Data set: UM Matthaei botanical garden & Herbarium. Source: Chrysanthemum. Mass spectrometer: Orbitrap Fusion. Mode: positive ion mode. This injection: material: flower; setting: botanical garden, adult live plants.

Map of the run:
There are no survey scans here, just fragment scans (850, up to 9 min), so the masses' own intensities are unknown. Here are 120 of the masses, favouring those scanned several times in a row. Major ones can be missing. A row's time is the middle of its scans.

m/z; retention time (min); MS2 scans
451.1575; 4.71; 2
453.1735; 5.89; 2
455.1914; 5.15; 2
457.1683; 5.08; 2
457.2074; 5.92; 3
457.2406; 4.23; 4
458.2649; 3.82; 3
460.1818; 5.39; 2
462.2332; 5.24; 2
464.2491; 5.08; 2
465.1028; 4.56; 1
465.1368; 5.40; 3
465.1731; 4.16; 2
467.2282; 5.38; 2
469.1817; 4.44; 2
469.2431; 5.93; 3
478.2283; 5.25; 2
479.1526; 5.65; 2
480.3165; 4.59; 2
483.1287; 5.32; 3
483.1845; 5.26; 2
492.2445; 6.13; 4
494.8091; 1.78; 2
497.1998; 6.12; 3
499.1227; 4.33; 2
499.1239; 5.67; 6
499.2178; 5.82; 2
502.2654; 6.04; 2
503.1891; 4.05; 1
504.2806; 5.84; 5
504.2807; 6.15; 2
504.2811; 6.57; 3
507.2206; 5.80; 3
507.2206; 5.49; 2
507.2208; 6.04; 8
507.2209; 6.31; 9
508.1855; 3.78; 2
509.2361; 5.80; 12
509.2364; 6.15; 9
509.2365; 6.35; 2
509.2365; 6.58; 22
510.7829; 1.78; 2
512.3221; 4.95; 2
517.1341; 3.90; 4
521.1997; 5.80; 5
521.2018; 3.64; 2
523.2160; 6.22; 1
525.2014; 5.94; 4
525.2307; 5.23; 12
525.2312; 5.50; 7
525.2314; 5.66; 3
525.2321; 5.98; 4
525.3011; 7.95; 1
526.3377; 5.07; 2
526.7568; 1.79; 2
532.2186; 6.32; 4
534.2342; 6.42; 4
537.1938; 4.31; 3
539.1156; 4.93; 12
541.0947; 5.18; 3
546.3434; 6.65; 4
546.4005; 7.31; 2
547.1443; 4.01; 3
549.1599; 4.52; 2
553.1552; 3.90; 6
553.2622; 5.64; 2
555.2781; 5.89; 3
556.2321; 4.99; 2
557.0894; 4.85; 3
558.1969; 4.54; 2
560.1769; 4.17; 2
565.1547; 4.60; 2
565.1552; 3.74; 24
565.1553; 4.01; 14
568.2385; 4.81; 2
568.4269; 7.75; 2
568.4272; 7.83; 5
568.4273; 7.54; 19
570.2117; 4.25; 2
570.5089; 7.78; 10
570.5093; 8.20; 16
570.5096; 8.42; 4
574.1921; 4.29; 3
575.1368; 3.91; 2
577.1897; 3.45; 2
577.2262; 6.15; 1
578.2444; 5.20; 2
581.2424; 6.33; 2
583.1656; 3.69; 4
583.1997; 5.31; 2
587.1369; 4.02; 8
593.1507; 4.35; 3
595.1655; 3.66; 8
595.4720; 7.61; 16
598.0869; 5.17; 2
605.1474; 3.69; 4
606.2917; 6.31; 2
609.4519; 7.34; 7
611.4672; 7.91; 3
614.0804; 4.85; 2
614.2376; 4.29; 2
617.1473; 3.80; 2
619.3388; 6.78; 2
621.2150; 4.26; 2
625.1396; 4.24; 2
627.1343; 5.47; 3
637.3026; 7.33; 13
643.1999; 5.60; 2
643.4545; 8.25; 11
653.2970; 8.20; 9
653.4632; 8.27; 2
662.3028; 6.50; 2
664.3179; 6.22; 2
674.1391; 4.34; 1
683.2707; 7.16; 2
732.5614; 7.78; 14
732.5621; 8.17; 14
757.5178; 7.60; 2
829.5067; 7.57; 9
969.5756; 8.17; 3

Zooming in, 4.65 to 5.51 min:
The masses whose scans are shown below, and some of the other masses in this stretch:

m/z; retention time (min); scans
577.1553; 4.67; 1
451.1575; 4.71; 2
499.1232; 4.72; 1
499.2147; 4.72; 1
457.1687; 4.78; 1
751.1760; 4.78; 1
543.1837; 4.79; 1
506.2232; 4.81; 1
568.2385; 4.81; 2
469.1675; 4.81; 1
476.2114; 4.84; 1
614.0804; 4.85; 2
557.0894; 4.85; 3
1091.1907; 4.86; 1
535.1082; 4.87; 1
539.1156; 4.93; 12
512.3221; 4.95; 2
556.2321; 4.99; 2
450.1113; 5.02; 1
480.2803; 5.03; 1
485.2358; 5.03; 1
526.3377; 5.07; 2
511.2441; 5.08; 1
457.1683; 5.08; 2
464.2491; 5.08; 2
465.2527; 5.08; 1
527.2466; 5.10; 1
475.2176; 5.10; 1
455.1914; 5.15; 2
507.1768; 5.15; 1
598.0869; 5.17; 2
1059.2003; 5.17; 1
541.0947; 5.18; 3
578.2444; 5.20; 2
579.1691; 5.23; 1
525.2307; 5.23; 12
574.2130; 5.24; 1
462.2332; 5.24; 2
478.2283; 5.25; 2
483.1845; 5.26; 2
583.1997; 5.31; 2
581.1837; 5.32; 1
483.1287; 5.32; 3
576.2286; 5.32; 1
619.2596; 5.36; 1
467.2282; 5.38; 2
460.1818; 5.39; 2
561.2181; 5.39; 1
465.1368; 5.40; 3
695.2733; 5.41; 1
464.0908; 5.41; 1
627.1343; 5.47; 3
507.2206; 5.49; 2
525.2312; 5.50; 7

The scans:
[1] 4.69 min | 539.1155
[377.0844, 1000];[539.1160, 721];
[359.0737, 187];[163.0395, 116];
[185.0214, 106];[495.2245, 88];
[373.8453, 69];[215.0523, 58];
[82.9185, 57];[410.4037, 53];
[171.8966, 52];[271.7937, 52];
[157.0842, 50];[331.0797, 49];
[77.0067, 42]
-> Tentative: Isochlorogenic acid A (C25H24O12, [M+Na]+), Oc1cc(C=CC(=O)OC2CC(O)(C(=O)O)CC(OC(=O)C=Cc3ccc(O)c(O)c3)C2O)ccc1O, or a close isomer. Alternative with the same formula: Cynarin (O=C(C=Cc1ccc(O)c(O)c1)OC1CC(OC(=O)C=Cc2ccc(O)c(O)c2)(C(=O)O)CC(O)C1O). Compound class: Organic oxygen compounds / Organooxygen compounds.

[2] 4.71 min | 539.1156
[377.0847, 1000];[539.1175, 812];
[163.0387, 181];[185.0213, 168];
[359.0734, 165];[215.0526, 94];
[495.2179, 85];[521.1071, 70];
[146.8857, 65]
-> [M+Na]+, C25H24O12, C(=CC(=O)OC1CC(O)(C(=O)O)CC(OC(=O)C=Cc2ccc(O)c(O)c2)C1O)c1ccc(O)c(O)c1, Isochlorogenic acid A [level 2]. (Organic oxygen compounds > Organooxygen compounds)

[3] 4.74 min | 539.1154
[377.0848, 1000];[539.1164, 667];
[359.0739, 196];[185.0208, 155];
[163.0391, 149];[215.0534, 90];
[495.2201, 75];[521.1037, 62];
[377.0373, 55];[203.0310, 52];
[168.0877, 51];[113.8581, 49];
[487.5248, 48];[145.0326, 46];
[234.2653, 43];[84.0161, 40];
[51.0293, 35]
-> Formula C25H24O12, ion [M+Na]+. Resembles Isochlorogenic acid A (O=C(C=Cc1ccc(O)c(O)c1)OC1CC(O)(C(=O)O)CC(OC(=O)C=Cc2ccc(O)c(O)c2)C1O) but not peak for peak; possibly an isomer.

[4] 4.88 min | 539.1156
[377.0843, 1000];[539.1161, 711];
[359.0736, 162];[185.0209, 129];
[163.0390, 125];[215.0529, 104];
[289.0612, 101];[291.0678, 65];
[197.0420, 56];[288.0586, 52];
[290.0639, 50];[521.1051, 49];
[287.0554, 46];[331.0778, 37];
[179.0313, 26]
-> Isochlorogenic acid A, C25H24O12, [M+Na]+, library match (level 2). SMILES O=C(C=Cc1ccc(O)c(O)c1)OC1CC(O)(C(=O)O)CC(OC(=O)C=Cc2ccc(O)c(O)c2)C1O. (Organooxygen compounds)

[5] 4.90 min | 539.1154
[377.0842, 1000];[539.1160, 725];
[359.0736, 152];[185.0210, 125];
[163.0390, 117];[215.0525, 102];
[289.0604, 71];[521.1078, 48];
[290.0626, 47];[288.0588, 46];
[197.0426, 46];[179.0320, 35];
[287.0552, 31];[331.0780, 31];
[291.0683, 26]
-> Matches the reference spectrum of Isochlorogenic acid A. Formula C25H24O12, ion [M+Na]+, structure O=C(C=Cc1ccc(O)c(O)c1)OC1CC(O)(C(=O)O)CC(OC(=O)C=Cc2ccc(O)c(O)c2)C1O. (Organic oxygen compounds / Organooxygen compounds)

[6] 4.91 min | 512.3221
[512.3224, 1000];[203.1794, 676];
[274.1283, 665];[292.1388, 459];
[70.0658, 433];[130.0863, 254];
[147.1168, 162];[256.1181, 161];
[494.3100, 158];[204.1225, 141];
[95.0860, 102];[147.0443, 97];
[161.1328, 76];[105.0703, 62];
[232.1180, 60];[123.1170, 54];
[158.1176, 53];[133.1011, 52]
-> Ion formula probably C27H46NO8+. (p = 0.51)

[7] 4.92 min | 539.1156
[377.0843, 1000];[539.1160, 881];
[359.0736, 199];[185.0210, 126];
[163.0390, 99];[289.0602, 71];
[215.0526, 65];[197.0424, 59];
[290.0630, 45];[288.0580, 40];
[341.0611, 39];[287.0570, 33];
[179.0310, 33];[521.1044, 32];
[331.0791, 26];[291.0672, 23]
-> Isochlorogenic acid A, C25H24O12, [M+Na]+, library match (level 2). SMILES c1cc(C=CC(=O)OC2CC(O)(C(=O)O)CC(OC(=O)C=Cc3ccc(O)c(O)c3)C2O)cc(O)c1O. Belongs to Organic oxygen compounds / Organooxygen compounds.

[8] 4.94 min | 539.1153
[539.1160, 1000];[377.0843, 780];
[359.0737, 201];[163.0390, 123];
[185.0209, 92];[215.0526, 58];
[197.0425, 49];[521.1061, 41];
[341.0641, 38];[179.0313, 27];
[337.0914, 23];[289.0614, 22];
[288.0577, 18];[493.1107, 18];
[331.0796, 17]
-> [M+Na]+, C25H24O12, O=C(C=Cc1ccc(O)c(O)c1)OC1CC(O)(C(=O)O)CC(OC(=O)C=Cc2ccc(O)c(O)c2)C1O, Isochlorogenic acid A [level 2]

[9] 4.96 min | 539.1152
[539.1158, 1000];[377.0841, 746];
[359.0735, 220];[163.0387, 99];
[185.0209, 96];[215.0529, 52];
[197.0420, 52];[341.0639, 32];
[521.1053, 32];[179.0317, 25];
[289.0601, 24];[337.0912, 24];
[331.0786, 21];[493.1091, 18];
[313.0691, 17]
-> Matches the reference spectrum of Isochlorogenic acid A. Formula C25H24O12, ion [M+Na]+, structure O=C(C=Cc1ccc(O)c(O)c1)OC1CC(O)(C(=O)O)CC(OC(=O)C=Cc2ccc(O)c(O)c2)C1O. A positional isomer or stereoisomer could give the same spectrum. Compound class: Organooxygen compounds.

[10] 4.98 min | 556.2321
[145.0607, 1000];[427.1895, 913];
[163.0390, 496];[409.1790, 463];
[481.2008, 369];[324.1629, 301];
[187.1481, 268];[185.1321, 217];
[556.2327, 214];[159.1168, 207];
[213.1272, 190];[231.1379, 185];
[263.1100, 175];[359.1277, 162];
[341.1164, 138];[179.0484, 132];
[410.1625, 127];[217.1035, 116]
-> Ion formula C25H38N3O9S+; adduct and structure open. (p = 1.00)

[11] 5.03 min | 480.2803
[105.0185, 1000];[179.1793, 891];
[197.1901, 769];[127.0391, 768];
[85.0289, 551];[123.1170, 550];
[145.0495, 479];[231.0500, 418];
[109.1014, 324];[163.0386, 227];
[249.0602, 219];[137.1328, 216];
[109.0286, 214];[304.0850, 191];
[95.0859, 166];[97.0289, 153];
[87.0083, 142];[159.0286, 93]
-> C22H42NO10+; most likely C22H38O10 as [M+NH4]+. No structure assigned. (p = 0.98)

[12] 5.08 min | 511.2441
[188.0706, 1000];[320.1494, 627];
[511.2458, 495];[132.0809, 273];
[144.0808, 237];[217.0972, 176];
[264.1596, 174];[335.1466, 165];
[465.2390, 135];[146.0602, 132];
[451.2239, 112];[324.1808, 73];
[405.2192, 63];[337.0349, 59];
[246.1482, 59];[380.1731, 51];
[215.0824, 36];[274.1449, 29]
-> Ion formula probably C28H35N2O7+. (p = 0.84)

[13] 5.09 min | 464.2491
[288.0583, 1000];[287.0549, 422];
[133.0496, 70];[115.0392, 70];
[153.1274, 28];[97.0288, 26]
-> Ion formula C21H38NO10+; adduct and structure open. A better scan would help confirm this. Much of the strong signal is not assigned to this ion.

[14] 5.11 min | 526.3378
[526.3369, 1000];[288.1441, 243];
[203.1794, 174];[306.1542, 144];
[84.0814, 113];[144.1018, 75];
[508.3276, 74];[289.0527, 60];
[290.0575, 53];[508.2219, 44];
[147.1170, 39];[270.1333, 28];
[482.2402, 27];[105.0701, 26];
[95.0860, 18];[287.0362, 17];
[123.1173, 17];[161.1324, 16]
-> Ion formula probably C28H48NO8+. (p = 0.75)

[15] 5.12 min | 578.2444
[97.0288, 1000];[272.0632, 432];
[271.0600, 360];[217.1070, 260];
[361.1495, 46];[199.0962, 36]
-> Ion formula probably C25H40NO14+. (p = 0.54).
Ranked candidates for C25H36O14 [M+NH4]+:
0.20 CCC1C(OC2OC(COC(C)=O)C(OC(C)=O)C(OC(C)=O)C2OC(C)=O)OC=C(C(=O)OC)C1CCO
0.80 other

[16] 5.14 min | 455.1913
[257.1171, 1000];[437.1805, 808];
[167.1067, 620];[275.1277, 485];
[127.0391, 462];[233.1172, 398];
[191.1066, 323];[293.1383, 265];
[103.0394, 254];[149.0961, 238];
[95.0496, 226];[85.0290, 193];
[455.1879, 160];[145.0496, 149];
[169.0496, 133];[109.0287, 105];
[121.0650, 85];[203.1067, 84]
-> Ion formula C22H31O10+; adduct and structure open. (p = 1.00)

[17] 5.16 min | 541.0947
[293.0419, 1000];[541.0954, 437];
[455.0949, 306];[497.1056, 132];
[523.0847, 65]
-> Likely O=C(O)CC(=O)OCC1OC(Oc2cc(O)c3c(=O)cc(-c4ccc(O)cc4)oc3c2)C(O)C(O)C1O or a close isomer (C24H22O13, [M+Na]+). (p = 0.83).
Ranked candidates for C24H22O13 [M+Na]+:
0.16 O=C(O)CC(=O)OCC1OC(Oc2cc(O)c3c(=O)cc(-c4ccc(O)cc4)oc3c2)C(O)C(O)C1O
0.06 Malonylgenistin, O=C(O)CC(=O)OCC1OC(Oc2cc(O)c3c(=O)c(-c4ccc(O)cc4)coc3c2)C(O)C(O)C1O
0.78 other

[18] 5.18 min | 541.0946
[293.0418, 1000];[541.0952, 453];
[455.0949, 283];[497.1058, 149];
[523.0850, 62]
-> Ion formula C24H22NaO13+; adduct and structure open. (p = 0.97)

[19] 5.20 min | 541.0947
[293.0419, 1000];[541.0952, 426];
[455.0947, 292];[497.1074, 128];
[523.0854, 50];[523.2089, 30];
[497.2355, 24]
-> Likely O=C(O)CC(=O)OCC1OC(Oc2cc(O)c3c(=O)cc(-c4ccc(O)cc4)oc3c2)C(O)C(O)C1O or a close isomer (C24H22O13, [M+Na]+). (p = 0.83).
Ranked candidates for C24H22O13 [M+Na]+:
0.16 O=C(O)CC(=O)OCC1OC(Oc2cc(O)c3c(=O)cc(-c4ccc(O)cc4)oc3c2)C(O)C(O)C1O
0.06 Malonylgenistin, O=C(O)CC(=O)OCC1OC(Oc2cc(O)c3c(=O)c(-c4ccc(O)cc4)coc3c2)C(O)C(O)C1O
0.78 other

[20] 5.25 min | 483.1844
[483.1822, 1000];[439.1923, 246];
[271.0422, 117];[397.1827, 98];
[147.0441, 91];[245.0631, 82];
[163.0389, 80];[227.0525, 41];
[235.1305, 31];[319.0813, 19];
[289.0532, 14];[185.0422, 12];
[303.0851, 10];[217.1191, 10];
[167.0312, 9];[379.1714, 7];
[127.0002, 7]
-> C21H32NaO11+; most likely C21H32O11 as [M+Na]+. No structure assigned. (p = 0.94)

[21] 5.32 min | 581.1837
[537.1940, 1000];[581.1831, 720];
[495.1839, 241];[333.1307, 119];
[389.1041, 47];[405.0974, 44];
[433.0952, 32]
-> C25H34NaO14+; most likely C25H34O14 as [M+Na]+. No structure assigned. (p = 0.96)

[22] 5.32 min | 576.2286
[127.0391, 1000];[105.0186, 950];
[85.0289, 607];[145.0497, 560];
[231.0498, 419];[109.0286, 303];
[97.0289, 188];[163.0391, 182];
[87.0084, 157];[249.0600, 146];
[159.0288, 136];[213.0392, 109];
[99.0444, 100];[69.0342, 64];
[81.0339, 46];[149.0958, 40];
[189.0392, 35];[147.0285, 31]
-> Elutes with scan 21, and the two masses fit one molecule, C25H34O14, as [M+Na]+ there and [M+NH4]+ here. The ion is then C25H38NO14+.

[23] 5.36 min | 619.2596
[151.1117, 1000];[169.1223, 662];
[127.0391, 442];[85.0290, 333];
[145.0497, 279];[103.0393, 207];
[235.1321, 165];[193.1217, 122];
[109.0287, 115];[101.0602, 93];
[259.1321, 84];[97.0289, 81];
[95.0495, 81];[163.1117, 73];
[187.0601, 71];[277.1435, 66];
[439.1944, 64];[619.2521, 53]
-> Ion formula C28H43O15+; adduct and structure open. (p = 0.95)

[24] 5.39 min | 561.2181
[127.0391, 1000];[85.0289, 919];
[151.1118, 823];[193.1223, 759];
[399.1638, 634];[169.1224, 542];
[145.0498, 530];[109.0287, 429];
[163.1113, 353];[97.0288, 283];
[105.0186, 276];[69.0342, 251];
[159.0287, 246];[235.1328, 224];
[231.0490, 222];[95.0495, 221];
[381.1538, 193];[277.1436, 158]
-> Ion formula probably C25H37O14+. (p = 0.84)

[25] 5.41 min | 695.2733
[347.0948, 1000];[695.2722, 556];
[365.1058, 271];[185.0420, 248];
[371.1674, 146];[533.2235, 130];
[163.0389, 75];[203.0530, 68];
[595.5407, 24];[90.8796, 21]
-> Ion formula probably C28H48NaO18+. (p = 0.69)

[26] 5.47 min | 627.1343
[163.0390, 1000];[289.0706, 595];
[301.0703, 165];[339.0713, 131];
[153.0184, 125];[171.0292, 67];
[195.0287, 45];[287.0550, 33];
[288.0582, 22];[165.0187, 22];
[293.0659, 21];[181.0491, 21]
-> C30H27O15+; most likely C30H26O15 as [M+H]+. No structure assigned. (p = 0.96)

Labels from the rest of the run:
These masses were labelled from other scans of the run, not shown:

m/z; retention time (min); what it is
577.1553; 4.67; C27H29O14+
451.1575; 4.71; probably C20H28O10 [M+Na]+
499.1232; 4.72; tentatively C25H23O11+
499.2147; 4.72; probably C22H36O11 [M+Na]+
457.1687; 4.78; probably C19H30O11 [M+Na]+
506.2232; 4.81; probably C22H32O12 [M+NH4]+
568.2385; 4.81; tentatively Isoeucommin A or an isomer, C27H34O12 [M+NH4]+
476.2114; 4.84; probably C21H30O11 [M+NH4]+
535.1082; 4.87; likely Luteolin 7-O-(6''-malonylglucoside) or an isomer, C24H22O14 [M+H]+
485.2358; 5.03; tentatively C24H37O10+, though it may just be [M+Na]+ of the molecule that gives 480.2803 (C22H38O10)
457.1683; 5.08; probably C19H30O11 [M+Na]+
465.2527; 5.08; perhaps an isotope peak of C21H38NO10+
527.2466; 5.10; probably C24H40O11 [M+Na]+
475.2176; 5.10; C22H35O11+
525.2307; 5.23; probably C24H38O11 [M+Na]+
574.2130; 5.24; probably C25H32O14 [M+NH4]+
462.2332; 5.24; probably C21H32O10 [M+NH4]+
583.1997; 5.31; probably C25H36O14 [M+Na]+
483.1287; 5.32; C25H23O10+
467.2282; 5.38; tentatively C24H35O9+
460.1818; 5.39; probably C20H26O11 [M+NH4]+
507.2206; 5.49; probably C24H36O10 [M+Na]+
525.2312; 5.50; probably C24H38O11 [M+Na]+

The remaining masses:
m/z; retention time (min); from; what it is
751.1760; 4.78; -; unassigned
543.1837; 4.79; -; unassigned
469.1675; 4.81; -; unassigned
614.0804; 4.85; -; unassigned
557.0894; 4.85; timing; probably [M+Na]+ of the molecule that gives 535.1082 (likely Luteolin 7-O-(6''-malonylglucoside) or an isomer)
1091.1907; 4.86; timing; probably [2M+Na]+ of the molecule that gives 535.1082 (likely Luteolin 7-O-(6''-malonylglucoside) or an isomer)
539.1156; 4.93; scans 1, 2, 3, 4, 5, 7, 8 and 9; putatively Isochlorogenic acid A, C25H24O12 [M+Na]+
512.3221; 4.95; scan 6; tentatively C27H46NO8+
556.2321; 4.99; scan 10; C25H38N3O9S+
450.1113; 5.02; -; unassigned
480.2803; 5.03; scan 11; probably C22H38O10 [M+NH4]+
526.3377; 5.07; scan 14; tentatively C28H48NO8+
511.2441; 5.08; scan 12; tentatively C28H35N2O7+
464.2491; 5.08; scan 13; probably C21H38NO10+ (the spectrum may be mixed)
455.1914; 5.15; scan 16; C22H31O10+
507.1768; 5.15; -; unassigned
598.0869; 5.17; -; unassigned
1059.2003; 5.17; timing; probably [2M+Na]+ of the molecule that gives 541.0947 (C24H22O13)
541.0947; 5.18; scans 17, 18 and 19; likely O=C(O)CC(=O)OCC1OC(Oc2cc(O)c3c(=O)cc(-c4ccc(O)cc4)oc3c2)C(O)C(O)C1O or an isomer, C24H22O13 [M+Na]+
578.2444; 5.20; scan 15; tentatively C25H40NO14+
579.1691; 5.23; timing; probably [M+Na]+ of the molecule that gives 574.2130 (C25H32O14)
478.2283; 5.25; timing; probably [M+NH4]+ of the molecule that gives 483.1845 (C21H32O11)
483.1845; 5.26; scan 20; probably C21H32O11 [M+Na]+
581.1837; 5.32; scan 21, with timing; probably [M+Na]+ of the molecule that gives 576.2286 (C25H34O14)
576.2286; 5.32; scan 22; probably C25H34O14 [M+NH4]+
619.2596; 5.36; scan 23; C28H43O15+
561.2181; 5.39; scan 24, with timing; probably [M+H]+ of the molecule that gives 583.1997 (C25H36O14)
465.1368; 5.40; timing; probably [M+Na]+ of the molecule that gives 460.1818 (C20H26O11)
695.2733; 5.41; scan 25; tentatively C28H48NaO18+
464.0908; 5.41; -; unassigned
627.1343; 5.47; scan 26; probably C30H26O15 [M+H]+

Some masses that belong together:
- At 4.87 min, 3 masses probably come from one molecule, likely Luteolin 7-O-(6''-malonylglucoside) or an isomer (C24H22O14): 535.1082 [M+H]+, 557.0894 [M+Na]+ and 1091.1907 [2M+Na]+.
- At 5.18 min, 2 masses probably come from one molecule, likely O=C(O)CC(=O)OCC1OC(Oc2cc(O)c3c(=O)cc(-c4ccc(O)cc4)oc3c2)C(O)C(O)C1O or an isomer (C24H22O13): 541.0947 [M+Na]+ and 1059.2003 [2M+Na]+.
- At 5.24 min, 2 masses probably come from one molecule, C25H32O14: 574.2130 [M+NH4]+ and 579.1691 [M+Na]+.
- At 5.26 min, 2 masses probably come from one molecule, C21H32O11: 483.1845 [M+Na]+ and 478.2283 [M+NH4]+.
- At 5.31 min, 2 masses probably come from one molecule, C25H36O14: 583.1997 [M+Na]+ and 561.2181 [M+H]+.
- At 5.32 min, 2 masses probably come from one molecule, C25H34O14: 576.2286 [M+NH4]+ and 581.1837 [M+Na]+.
- At 5.39 min, 2 masses probably come from one molecule, C20H26O11: 460.1818 [M+NH4]+ and 465.1368 [M+Na]+.